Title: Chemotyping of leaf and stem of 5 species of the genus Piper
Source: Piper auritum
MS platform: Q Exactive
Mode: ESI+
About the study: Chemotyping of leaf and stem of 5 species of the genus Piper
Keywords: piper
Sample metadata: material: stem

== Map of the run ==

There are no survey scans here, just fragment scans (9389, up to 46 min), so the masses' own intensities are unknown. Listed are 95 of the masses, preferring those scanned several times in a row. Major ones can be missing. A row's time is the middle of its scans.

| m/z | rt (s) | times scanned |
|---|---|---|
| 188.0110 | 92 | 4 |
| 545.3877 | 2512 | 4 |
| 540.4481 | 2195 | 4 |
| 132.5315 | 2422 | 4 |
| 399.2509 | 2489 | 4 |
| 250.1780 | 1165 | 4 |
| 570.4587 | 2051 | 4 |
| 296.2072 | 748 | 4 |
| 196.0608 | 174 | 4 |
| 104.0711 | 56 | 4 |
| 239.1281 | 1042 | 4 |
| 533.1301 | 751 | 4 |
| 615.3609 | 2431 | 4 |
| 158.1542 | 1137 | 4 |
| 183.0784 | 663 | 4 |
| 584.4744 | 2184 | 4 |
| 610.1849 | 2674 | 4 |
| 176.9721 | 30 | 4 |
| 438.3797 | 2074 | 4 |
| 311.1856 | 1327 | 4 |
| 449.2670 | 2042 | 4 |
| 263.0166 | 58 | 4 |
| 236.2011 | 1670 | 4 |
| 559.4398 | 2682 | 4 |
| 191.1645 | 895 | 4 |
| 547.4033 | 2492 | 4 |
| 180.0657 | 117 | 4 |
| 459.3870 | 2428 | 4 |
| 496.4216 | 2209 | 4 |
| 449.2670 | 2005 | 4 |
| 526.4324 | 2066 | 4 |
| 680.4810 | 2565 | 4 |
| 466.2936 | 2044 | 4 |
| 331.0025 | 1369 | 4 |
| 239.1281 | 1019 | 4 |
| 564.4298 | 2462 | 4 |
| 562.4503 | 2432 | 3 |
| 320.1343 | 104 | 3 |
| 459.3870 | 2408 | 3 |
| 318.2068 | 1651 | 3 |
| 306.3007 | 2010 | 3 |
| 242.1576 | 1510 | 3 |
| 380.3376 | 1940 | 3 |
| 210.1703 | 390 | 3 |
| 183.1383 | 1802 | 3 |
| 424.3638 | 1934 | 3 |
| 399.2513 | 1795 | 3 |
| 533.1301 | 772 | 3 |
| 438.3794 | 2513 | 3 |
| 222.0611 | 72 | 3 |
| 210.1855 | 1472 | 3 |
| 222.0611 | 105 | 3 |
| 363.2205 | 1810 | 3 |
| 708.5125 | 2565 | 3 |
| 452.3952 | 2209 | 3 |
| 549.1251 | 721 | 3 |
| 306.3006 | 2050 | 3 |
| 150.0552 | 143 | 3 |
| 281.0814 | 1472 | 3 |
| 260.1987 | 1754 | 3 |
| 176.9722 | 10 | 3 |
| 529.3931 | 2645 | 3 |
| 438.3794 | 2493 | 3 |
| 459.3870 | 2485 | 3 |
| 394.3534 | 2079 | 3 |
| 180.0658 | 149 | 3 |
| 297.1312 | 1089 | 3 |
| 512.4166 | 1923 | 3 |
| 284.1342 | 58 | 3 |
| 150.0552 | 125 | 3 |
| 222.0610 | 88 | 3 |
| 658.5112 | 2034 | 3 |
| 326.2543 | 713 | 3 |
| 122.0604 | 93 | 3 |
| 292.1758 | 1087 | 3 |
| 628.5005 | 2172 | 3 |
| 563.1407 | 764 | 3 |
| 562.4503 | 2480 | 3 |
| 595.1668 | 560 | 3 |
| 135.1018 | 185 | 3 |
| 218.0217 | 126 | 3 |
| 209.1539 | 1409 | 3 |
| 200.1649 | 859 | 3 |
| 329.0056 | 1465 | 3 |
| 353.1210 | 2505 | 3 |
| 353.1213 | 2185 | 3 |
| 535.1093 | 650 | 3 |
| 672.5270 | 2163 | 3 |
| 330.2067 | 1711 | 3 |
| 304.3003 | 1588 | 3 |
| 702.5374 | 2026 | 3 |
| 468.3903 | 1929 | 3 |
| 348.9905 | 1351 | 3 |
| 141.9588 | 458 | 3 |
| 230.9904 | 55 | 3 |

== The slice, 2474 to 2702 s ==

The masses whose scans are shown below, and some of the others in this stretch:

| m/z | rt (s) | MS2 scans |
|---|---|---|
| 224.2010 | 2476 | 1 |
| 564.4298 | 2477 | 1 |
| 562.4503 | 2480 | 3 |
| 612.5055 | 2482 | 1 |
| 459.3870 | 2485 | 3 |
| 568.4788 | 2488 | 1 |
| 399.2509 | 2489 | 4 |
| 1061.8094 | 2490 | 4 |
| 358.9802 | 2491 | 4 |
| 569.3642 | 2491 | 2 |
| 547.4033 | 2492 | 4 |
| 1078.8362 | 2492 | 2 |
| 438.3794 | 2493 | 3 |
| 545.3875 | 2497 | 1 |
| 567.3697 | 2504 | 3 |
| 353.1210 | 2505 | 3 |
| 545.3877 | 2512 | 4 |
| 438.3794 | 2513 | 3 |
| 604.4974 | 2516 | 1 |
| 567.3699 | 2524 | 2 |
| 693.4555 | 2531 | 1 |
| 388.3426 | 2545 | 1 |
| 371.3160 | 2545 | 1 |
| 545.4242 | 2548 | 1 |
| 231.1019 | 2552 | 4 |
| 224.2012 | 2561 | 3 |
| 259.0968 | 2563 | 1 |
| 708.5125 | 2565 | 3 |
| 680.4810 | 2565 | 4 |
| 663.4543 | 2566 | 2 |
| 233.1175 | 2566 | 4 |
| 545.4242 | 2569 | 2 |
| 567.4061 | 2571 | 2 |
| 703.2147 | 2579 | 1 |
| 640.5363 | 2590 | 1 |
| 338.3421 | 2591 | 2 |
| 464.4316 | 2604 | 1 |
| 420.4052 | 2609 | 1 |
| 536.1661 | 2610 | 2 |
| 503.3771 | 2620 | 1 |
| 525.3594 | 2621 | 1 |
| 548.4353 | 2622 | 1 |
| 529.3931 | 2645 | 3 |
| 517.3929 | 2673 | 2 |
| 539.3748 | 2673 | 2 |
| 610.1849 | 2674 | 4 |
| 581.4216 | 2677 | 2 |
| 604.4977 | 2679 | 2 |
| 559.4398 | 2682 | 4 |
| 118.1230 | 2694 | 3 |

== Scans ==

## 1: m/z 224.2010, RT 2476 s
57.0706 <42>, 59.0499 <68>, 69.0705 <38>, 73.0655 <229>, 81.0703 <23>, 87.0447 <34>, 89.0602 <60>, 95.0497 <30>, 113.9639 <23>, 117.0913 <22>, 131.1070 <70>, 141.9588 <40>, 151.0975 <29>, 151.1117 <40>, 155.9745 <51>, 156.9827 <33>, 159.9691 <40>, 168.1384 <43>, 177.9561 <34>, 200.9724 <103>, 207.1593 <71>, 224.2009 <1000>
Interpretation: A weak lead: FA 10:2 amide of isobutylamine, C14H25NO, [M+H]+.

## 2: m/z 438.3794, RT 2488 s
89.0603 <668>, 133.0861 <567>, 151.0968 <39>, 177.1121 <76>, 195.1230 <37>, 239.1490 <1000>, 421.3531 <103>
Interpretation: Likely formula C23H48O6 ([M+NH4]+, ion C23H52NO6+). Likely class: Organooxygen compounds.
Possible structures for C23H48O6 [M+NH4]+ (probability):
- 0.20 2-[2-[2-[2-(2-tridecoxyethoxy)ethoxy]ethoxy]ethoxy]ethanol, CCCCCCCCCCCCCOCCOCCOCCOCCOCCO
- 0.11 CCCCCCCCCCCC(C)OCCOCCOCCOCCOCCO (in silico)
- 0.69 not listed
Assigned peaks:
- 239.1490: C10H23O6+
- 421.3531: C23H49O6+ (NH3 lost)

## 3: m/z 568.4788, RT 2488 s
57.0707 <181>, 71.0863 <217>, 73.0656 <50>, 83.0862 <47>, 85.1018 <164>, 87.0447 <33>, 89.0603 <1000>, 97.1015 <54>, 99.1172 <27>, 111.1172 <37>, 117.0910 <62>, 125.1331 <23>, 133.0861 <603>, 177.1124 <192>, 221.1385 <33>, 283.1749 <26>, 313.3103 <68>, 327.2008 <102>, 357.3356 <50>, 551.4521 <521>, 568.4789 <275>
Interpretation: Tentatively CCCCCCCCCCCCCCCCOCCOCCOCCOCCOCCOCCOCCO or a related isomer (C30H62O8, [M+NH4]+). Likely class: Organooxygen compounds.
Assigned peaks:
- 57.0707: C4H9+
- 71.0863: C5H11+
- 73.0656: C4H9O+
- 83.0862: C6H11+
- 85.1018: C6H13+
- 97.1015: C7H13+
- 117.0910: C6H13O2+
- 327.2008: C14H31O8+
- 551.4521: C30H63O8+ (NH3 lost)
- 568.4789: C30H66NO8+ precursor

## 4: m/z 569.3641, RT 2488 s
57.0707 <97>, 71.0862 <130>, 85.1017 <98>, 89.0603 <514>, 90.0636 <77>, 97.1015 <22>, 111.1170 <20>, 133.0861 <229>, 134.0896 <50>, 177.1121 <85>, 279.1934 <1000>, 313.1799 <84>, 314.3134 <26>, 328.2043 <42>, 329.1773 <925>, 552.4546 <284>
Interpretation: Small ions: 133.0861 C6H13O3+, 85.1017 C6H13+. Possible markers: 133.0861 (polyethylene glycol unit). No confident formula. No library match.

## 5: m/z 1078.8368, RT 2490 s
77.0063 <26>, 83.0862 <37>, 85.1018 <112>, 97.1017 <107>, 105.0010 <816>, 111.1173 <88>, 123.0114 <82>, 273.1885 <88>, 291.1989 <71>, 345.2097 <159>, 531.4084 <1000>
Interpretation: Small ions: 111.1173 C8H15+, 97.1017 C7H13+. No confident formula. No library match.

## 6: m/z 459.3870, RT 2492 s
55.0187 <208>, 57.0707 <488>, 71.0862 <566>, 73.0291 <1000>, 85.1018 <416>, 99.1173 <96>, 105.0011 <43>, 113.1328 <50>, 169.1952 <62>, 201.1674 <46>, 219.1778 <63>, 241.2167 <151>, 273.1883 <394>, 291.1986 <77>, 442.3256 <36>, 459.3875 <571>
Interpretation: Small ions: 169.1952 C12H25+, 113.1328 C8H17+, 99.1173 C7H15+. No confident formula. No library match.

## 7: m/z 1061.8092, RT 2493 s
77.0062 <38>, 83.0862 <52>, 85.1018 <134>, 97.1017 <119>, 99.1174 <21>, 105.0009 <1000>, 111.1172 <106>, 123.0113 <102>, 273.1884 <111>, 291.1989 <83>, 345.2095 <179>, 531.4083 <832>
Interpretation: Best ion formula, uncertain: C60H117O10S2+.
Assigned peaks:
- 83.0862: C6H11+
- 85.1018: C6H13+
- 97.1017: C7H13+
- 105.0009: C3H5O2S+
- 111.1172: C8H15+
- 123.0113: C3H7O3S+
- 273.1884: C15H29O2S+
- 291.1989: C15H31O3S+
- 345.2095: C18H33O4S+

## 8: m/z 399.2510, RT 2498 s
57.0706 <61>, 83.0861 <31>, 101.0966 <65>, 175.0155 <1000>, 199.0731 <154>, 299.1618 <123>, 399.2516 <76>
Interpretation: [M+H]+ of C18H39O7P, probably Tri(butoxyethyl)phosphate, CCCCOCCOP(=O)(OCCOCCCC)OCCOCCCC. Likely class: Organic phosphoric acids and derivatives.
Possible structures for C18H39O7P [M+H]+ (probability):
- 0.73 Tri(butoxyethyl)phosphate, CCCCOCCOP(=O)(OCCOCCCC)OCCOCCCC
- 0.06 tris[2-(2-methylpropoxy)ethyl] phosphate, CC(C)COCCOP(=O)(OCCOCC(C)C)OCCOCC(C)C
- 0.03 tris[1-(2-methylpropoxy)ethyl] phosphate, CC(C)COC(C)OP(=O)(OC(C)OCC(C)C)OC(C)OCC(C)C
- 0.18 not listed
Assigned peaks:
- 57.0706: C4H9+ (piece *CCCC)
- 101.0966: C6H13O+ (piece *CCOCCCC)
- 175.0155: C6H8O4P+
- 199.0731: C6H16O5P+
- 299.1618: C12H28O6P+ (piece *OP(=O)(OCCOCCCC)OCCOCCCC)
- 399.2516: C18H40O7P+ precursor

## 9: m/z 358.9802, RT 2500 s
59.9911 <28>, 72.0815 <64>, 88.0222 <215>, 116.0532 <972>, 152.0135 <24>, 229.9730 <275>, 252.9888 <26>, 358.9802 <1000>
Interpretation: Reads as aluminium adduct ion (AlC15H8O7S+).

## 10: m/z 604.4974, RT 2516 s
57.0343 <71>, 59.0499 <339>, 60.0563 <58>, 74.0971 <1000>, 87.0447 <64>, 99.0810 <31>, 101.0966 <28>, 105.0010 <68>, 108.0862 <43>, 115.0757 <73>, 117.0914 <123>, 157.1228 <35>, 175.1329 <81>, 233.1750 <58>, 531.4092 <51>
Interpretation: Small ions: 117.0914 C6H13O2+, 115.0757 C6H11O2+. No confident formula. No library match.

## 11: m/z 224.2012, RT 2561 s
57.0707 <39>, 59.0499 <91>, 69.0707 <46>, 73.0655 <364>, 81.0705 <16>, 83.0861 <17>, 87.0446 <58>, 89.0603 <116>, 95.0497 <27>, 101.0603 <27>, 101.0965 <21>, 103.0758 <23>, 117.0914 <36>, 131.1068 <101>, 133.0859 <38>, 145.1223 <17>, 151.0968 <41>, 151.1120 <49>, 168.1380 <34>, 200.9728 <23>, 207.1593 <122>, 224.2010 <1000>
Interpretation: Ion formula C14H26NO+; adduct and structure open.
Assigned peaks:
- 57.0707: C4H9+
- 59.0499: C3H7O+
- 69.0707: C5H9+
- 73.0655: C4H9O+
- 81.0705: C6H9+
- 83.0861: C6H11+
- 95.0497: C6H7O+
- 101.0965: C6H13O+
- 151.1120: C10H15O+ (C4H11N lost)
- 168.1380: C10H18NO+ (C4H8 lost)
- 224.2010: C14H26NO+ precursor

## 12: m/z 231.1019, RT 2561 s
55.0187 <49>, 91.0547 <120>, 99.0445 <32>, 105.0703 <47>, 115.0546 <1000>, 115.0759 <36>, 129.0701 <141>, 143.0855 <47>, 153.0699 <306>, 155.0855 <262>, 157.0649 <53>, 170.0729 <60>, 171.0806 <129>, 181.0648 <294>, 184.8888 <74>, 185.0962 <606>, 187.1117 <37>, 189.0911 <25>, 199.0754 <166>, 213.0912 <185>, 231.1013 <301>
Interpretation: Kawain, C14H14O3, [M+H]+, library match (level 2). SMILES COC1=CC(=O)OC(C=Cc2ccccc2)C1. Belongs to Phenylpropanoids and polyketides / Kavalactones.
Assigned peaks:
- 55.0187: C3H3O+
- 91.0547: C7H7+ benzyl/tropylium
- 99.0445: C5H7O2+
- 115.0546: C9H7+
- 129.0701: C10H9+
- 143.0855: C11H11+ (C3H4O3 lost)
- 153.0699: C12H9+ (C2H6O3 lost)
- 155.0855: C12H11+ (C2H4O3 lost)
- 157.0649: C11H9O+ (C3H6O2 lost)
- 171.0806: C12H11O+ (C2H4O2 lost)
- 181.0648: C13H9O+
- 185.0962: C13H13O+ (CH2O2 lost)
- 187.1117: C13H15O+ (CO2 lost)
- 189.0911: C12H13O2+ (C2H2O lost)
- 199.0754: C13H11O2+ (CH4O lost)
- 213.0912: C14H13O2+ (H2O lost)
- 231.1013: C14H15O3+ precursor

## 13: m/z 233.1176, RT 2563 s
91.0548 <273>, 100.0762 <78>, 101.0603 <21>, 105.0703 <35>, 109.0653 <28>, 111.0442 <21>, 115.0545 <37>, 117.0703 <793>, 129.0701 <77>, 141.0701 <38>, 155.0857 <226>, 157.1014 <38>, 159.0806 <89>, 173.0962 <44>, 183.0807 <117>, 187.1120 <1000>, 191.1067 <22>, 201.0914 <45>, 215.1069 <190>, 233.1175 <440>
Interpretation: Neutral formula C14H16O3 ([M+H]+); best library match Dihydrokavain, SMILES COC1=CC(=O)OC(CCc2ccccc2)C1. Compound class: Phenylpropanoids and polyketides > Kavalactones.
Assigned peaks:
- 91.0548: C7H7+ benzyl/tropylium
- 105.0703: C8H9+ (piece *CCc1ccccc1)
- 109.0653: C7H9O+
- 111.0442: C6H7O2+
- 115.0545: C9H7+
- 117.0703: C9H9+
- 129.0701: C10H9+
- 141.0701: C11H9+ (C3H8O3 lost)
- 155.0857: C12H11+ (C2H6O3 lost)
- 157.1014: C12H13+ (C2H4O3 lost)
- 159.0806: C11H11O+ (C3H6O2 lost)
- 173.0962: C12H13O+ (C2H4O2 lost)
- 183.0807: C13H11O+
- 187.1120: C13H15O+ (CH2O2 lost)
- 191.1067: C12H15O2+ (C2H2O lost)
- 201.0914: C13H13O2+ (CH4O lost)
- 215.1069: C14H15O2+ (H2O lost)
- 233.1175: C14H17O3+ precursor

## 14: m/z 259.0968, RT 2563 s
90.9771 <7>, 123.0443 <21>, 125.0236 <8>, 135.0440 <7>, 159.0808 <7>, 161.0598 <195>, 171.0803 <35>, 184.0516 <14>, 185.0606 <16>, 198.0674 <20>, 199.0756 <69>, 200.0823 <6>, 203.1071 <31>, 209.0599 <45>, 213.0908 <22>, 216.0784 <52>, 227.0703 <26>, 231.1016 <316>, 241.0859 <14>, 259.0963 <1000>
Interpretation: C15H14O4, seen as [M+H]+. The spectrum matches Yangonin, COc1ccc(C=Cc2cc(OC)cc(=O)o2)cc1 (MSI level 2). (Phenylpropanoids and polyketides / Kavalactones).
Assigned peaks:
- 123.0443: C7H7O2+
- 125.0236: C6H5O3+ (piece *c1cc(OC)cc(=O)o1)
- 135.0440: C8H7O2+
- 159.0808: C11H11O+
- 161.0598: C10H9O2+ (C5H6O2 lost)
- 171.0803: C12H11O+ (C3H4O3 lost)
- 185.0606: C12H9O2+ (C3H6O2 lost)
- 199.0756: C13H11O2+ (C2H4O2 lost)
- 203.1071: C13H15O2+ (C2O2 lost)
- 209.0599: C14H9O2+
- 213.0908: C14H13O2+ (CH2O2 lost)
- 216.0784: C13H12O3+•
- 227.0703: C14H11O3+ (CH4O lost)
- 231.1016: C14H15O3+ (CO lost)
- 241.0859: C15H13O3+ (H2O lost)
- 259.0963: C15H15O4+ precursor

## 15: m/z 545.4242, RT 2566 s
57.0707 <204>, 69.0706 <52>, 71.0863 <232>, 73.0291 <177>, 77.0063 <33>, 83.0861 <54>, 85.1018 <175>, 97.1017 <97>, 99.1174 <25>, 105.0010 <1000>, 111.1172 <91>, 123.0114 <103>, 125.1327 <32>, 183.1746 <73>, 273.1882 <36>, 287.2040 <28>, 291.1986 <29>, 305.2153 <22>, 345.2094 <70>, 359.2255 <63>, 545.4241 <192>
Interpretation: Likely formula C31H60O5S ([M+H]+, ion C31H61O5S+). Likely class: Carboxylic acids and derivatives.
Assigned peaks:
- 57.0707: C4H9+
- 69.0706: C5H9+
- 71.0863: C5H11+
- 73.0291: C3H5O2+
- 83.0861: C6H11+
- 85.1018: C6H13+
- 97.1017: C7H13+
- 105.0010: C3H5O2S+
- 111.1172: C8H15+
- 123.0114: C3H7O3S+
- 183.1746: C12H23O+
- 345.2094: C18H33O4S+
- 359.2255: C19H35O4S+
- 545.4241: C31H61O5S+ precursor

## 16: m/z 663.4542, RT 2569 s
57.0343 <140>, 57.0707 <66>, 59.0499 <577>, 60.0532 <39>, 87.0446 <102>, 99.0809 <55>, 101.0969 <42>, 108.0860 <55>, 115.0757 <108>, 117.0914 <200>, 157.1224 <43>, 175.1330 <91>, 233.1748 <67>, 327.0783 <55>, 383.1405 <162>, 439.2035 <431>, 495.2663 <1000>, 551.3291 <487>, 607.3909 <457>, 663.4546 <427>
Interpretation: [M+H]+ of C42H63O4P, probably Tris(2,4-di-tert-butylphenyl)phosphate, CC(C)(C)c1ccc(OP(=O)(Oc2ccc(C(C)(C)C)cc2C(C)(C)C)Oc2ccc(C(C)(C)C)cc2C(C)(C)C)c(C(C)(C)C)c1. Likely class: Organic phosphoric acids and derivatives.
Possible structures for C42H63O4P [M+H]+ (probability):
- 0.87 Tris(2,4-di-tert-butylphenyl)phosphate, CC(C)(C)c1ccc(OP(=O)(Oc2ccc(C(C)(C)C)cc2C(C)(C)C)Oc2ccc(C(C)(C)C)cc2C(C)(C)C)c(C(C)(C)C)c1
- 0.13 not listed
Assigned peaks:
- 57.0343: C3H5O+
- 57.0707: C4H9+ (piece *C(C)(C)C)
- 59.0499: C3H7O+
- 99.0809: C6H11O+
- 101.0969: C6H13O+
- 327.0783: C18H16O4P+
- 383.1405: C22H24O4P+
- 439.2035: C26H32O4P+
- 495.2663: C30H40O4P+
- 551.3291: C34H48O4P+
- 607.3909: C38H56O4P+ (C4H8 lost)
- 663.4546: C42H64O4P+ precursor

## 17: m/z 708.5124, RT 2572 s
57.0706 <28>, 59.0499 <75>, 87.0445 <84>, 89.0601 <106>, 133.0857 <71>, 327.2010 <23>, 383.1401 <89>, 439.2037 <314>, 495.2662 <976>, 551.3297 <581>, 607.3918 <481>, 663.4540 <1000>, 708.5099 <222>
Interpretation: Neutral losses: C2H7N to 663.4540. Small ions: 133.0857 C6H13O3+, 89.0601 C4H9O2+, 87.0445 C4H7O2+. Formula candidates: C44H71NO4P+ 0.17. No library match.

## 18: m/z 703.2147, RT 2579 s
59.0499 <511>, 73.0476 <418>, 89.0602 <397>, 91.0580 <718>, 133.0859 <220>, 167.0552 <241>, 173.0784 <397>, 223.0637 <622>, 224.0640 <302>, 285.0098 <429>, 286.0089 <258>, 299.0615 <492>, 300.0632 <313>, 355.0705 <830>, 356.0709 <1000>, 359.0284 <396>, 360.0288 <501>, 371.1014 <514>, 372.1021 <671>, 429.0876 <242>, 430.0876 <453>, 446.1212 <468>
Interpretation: Likely siloxane background ion.

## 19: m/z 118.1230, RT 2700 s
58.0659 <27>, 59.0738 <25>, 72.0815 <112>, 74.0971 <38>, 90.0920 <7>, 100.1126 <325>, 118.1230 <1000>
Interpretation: [M+H]+ of C6H15NO, probably N,N-Diethylethanolamine, CCN(CC)CCO. Likely class: Organonitrogen compounds.
Possible structures for C6H15NO [M+H]+ (probability):
- 0.90 N,N-Diethylethanolamine, CCN(CC)CCO
- 0.10 not listed
Assigned peaks:
- 58.0659: C3H8N+ (C3H8O lost)
- 72.0815: C4H10N+ (C2H6O lost)
- 74.0971: C4H12N+ (C2H4O lost)
- 100.1126: C6H14N+ (H2O lost)
- 118.1230: C6H16NO+ precursor

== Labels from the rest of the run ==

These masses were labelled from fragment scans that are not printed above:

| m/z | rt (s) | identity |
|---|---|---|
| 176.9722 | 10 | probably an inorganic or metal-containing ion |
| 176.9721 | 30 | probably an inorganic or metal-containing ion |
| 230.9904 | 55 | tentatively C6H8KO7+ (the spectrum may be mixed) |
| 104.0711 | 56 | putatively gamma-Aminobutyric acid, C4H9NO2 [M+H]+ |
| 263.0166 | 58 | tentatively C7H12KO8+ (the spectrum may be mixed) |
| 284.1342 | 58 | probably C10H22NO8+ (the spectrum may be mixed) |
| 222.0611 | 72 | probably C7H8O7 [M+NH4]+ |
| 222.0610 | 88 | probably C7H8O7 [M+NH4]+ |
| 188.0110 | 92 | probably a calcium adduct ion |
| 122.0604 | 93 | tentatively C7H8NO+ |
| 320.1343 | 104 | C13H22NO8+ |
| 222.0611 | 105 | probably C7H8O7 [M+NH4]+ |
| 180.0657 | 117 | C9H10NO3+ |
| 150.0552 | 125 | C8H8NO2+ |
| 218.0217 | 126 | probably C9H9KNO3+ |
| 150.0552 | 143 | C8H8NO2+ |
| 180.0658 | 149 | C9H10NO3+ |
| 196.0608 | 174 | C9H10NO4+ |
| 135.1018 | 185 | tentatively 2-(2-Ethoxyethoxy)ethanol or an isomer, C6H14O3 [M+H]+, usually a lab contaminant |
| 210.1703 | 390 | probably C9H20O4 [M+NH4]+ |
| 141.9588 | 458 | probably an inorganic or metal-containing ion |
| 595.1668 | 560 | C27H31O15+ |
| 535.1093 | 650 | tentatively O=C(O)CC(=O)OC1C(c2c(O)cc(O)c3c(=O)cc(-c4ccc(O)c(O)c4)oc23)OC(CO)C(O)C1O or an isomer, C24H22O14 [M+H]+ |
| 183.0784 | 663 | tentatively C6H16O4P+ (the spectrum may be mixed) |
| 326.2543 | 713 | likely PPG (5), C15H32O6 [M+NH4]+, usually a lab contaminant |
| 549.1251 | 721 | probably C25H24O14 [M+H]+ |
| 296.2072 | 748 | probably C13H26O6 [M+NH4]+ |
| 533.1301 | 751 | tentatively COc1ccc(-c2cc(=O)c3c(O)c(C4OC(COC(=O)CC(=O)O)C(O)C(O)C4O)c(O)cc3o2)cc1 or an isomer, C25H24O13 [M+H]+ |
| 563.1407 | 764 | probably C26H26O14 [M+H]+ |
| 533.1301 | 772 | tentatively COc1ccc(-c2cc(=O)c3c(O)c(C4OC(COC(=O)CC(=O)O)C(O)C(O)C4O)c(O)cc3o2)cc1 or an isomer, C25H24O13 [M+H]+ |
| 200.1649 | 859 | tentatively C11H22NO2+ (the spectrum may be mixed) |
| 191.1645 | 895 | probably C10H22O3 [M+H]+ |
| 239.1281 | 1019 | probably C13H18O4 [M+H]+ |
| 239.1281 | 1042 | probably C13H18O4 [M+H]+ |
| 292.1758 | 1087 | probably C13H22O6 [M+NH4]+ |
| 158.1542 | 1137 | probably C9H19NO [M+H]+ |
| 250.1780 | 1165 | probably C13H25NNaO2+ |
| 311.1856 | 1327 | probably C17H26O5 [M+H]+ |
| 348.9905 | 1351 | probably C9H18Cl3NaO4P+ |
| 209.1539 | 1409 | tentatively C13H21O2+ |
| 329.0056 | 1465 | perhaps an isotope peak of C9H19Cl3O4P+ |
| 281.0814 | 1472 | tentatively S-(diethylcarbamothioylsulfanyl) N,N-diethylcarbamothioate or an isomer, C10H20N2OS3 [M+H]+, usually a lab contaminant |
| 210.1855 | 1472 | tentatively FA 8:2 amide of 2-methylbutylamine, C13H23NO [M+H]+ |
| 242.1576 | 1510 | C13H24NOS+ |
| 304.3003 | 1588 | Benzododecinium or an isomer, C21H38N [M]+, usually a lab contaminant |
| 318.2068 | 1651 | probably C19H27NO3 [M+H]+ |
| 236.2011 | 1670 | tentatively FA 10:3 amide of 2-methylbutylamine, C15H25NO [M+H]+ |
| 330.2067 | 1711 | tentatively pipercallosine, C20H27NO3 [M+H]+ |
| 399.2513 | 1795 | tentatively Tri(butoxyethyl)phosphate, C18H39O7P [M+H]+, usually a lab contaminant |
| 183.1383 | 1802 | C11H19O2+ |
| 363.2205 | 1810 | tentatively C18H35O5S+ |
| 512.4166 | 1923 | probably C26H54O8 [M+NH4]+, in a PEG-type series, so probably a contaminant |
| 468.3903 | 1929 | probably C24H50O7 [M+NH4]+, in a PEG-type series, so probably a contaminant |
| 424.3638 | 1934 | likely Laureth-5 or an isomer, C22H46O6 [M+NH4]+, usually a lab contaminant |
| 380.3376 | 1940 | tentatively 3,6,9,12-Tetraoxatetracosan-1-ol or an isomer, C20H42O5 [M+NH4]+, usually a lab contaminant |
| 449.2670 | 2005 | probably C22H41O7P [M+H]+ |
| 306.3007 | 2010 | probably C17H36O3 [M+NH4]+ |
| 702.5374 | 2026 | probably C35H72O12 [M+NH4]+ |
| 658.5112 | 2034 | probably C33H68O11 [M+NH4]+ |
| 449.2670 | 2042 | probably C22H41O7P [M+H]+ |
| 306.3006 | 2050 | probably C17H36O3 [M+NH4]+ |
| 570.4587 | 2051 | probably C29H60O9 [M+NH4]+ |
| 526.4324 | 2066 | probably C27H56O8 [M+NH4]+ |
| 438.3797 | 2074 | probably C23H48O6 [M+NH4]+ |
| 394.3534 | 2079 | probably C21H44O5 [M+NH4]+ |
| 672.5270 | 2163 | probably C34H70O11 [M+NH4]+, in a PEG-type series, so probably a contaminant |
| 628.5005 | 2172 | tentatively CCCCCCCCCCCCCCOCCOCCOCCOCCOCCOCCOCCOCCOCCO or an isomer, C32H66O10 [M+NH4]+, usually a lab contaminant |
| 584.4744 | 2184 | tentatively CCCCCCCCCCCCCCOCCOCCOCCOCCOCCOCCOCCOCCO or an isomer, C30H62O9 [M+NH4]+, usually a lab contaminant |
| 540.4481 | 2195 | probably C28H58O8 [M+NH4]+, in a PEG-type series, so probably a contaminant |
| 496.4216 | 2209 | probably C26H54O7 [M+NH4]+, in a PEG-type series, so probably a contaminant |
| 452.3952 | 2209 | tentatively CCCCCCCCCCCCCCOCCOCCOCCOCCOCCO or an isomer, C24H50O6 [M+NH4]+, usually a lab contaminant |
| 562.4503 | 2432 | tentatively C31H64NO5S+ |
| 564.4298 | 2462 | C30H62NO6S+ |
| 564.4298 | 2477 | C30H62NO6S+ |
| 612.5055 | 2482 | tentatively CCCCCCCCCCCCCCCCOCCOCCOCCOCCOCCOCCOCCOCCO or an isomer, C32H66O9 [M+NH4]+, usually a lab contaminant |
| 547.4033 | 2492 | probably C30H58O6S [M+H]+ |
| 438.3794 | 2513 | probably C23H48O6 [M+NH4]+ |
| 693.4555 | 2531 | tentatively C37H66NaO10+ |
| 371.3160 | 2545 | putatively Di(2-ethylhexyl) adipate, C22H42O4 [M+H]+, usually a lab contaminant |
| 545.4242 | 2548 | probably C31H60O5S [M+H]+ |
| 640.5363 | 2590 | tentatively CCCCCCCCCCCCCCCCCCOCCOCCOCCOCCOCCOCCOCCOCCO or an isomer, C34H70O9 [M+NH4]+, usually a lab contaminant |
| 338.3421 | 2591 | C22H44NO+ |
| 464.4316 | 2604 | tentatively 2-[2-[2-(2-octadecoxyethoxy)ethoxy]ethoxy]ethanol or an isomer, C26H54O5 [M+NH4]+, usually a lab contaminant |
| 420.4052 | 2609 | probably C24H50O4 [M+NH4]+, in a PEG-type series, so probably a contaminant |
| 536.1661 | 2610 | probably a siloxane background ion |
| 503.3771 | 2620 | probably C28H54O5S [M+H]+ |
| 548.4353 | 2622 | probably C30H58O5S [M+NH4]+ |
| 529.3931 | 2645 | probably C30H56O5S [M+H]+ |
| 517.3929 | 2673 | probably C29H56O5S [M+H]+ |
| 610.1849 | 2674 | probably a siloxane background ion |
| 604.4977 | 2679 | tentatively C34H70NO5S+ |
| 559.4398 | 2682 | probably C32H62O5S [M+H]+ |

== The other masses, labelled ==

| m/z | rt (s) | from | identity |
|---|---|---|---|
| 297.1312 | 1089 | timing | probably [M+Na]+ of the molecule that gives 292.1758 (C13H22O6) |
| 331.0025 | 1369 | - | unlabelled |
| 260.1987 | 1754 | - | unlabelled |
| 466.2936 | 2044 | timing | probably [M+NH4]+ of the molecule that gives 449.2670 (C22H41O7P) |
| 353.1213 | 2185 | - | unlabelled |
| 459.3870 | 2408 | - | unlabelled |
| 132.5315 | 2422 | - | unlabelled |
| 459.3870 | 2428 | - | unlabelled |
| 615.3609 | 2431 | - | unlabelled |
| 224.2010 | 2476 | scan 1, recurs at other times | tentatively FA 10:2 amide of isobutylamine, C14H25NO [M+H]+ (perhaps background, or a peak's tail) |
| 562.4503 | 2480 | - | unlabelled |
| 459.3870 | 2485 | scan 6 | unlabelled |
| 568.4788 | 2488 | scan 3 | tentatively CCCCCCCCCCCCCCCCOCCOCCOCCOCCOCCOCCOCCO or an isomer, C30H62O8 [M+NH4]+, usually a lab contaminant |
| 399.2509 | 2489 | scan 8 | likely Tri(butoxyethyl)phosphate, C18H39O7P [M+H]+, usually a lab contaminant |
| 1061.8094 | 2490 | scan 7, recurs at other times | tentatively C60H117O10S2+ (perhaps background, or a peak's tail) |
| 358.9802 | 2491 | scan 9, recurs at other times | probably an aluminium adduct ion (perhaps background, or a peak's tail) |
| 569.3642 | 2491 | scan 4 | unlabelled |
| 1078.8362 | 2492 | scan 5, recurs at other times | unlabelled (perhaps background, or a peak's tail) |
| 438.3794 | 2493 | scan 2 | probably C23H48O6 [M+NH4]+ |
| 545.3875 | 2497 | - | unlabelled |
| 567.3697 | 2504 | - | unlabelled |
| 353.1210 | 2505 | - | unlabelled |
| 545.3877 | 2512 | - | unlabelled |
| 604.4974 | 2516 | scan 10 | unlabelled |
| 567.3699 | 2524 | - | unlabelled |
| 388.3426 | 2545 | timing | probably [M+NH4]+ of the molecule that gives 371.3160 (putatively Di(2-ethylhexyl) adipate), usually a lab contaminant |
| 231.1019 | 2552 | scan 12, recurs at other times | putatively Kawain, C14H14O3 [M+H]+ (perhaps background, or a peak's tail) |
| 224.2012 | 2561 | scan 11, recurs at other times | C14H26NO+ (perhaps background, or a peak's tail) |
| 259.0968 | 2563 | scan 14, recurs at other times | putatively Yangonin, C15H14O4 [M+H]+ (perhaps background, or a peak's tail) |
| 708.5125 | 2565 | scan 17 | unlabelled |
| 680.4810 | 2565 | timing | probably [M+NH4]+ of the molecule that gives 663.4543 (likely Tris(2,4-di-tert-butylphenyl)phosphate), usually a lab contaminant |
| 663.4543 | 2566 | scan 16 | likely Tris(2,4-di-tert-butylphenyl)phosphate, C42H63O4P [M+H]+, usually a lab contaminant |
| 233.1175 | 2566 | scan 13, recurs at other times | putatively Dihydrokavain, C14H16O3 [M+H]+ (perhaps background, or a peak's tail) |
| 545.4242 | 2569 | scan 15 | probably C31H60O5S [M+H]+ |
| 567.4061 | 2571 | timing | probably [M+Na]+ of the molecule that gives 545.4242 (C31H60O5S) |
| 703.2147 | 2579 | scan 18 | probably a siloxane background ion |
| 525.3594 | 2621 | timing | probably [M+Na]+ of the molecule that gives 503.3771 (C28H54O5S) |
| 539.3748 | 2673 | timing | probably [M+Na]+ of the molecule that gives 517.3929 (C29H56O5S) |
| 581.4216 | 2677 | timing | probably [M+Na]+ of the molecule that gives 559.4398 (C32H62O5S) |
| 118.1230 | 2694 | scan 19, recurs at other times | likely N,N-Diethylethanolamine, C6H15NO [M+H]+, usually a lab contaminant (perhaps background, or a peak's tail) |

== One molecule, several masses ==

- At 1087 s, 2 masses probably come from one molecule, C13H22O6: 292.1758 [M+NH4]+ and 297.1312 [M+Na]+.
- At 2042 s, 2 masses probably come from one molecule, C22H41O7P: 449.2670 [M+H]+ and 466.2936 [M+NH4]+.
- At 2545 s, 2 masses probably come from one molecule, putatively Di(2-ethylhexyl) adipate (C22H42O4), usually a lab contaminant: 371.3160 [M+H]+ and 388.3426 [M+NH4]+.
- At 2566 s, 2 masses probably come from one molecule, likely Tris(2,4-di-tert-butylphenyl)phosphate (C42H63O4P), usually a lab contaminant: 663.4543 [M+H]+ and 680.4810 [M+NH4]+.
- At 2569 s, 2 masses probably come from one molecule, C31H60O5S: 545.4242 [M+H]+ and 567.4061 [M+Na]+.
- At 2620 s, 2 masses probably come from one molecule, C28H54O5S: 503.3771 [M+H]+ and 525.3594 [M+Na]+.
- At 2673 s, 2 masses probably come from one molecule, C29H56O5S: 517.3929 [M+H]+ and 539.3748 [M+Na]+.
- At 2682 s, 2 masses probably come from one molecule, C32H62O5S: 559.4398 [M+H]+ and 581.4216 [M+Na]+.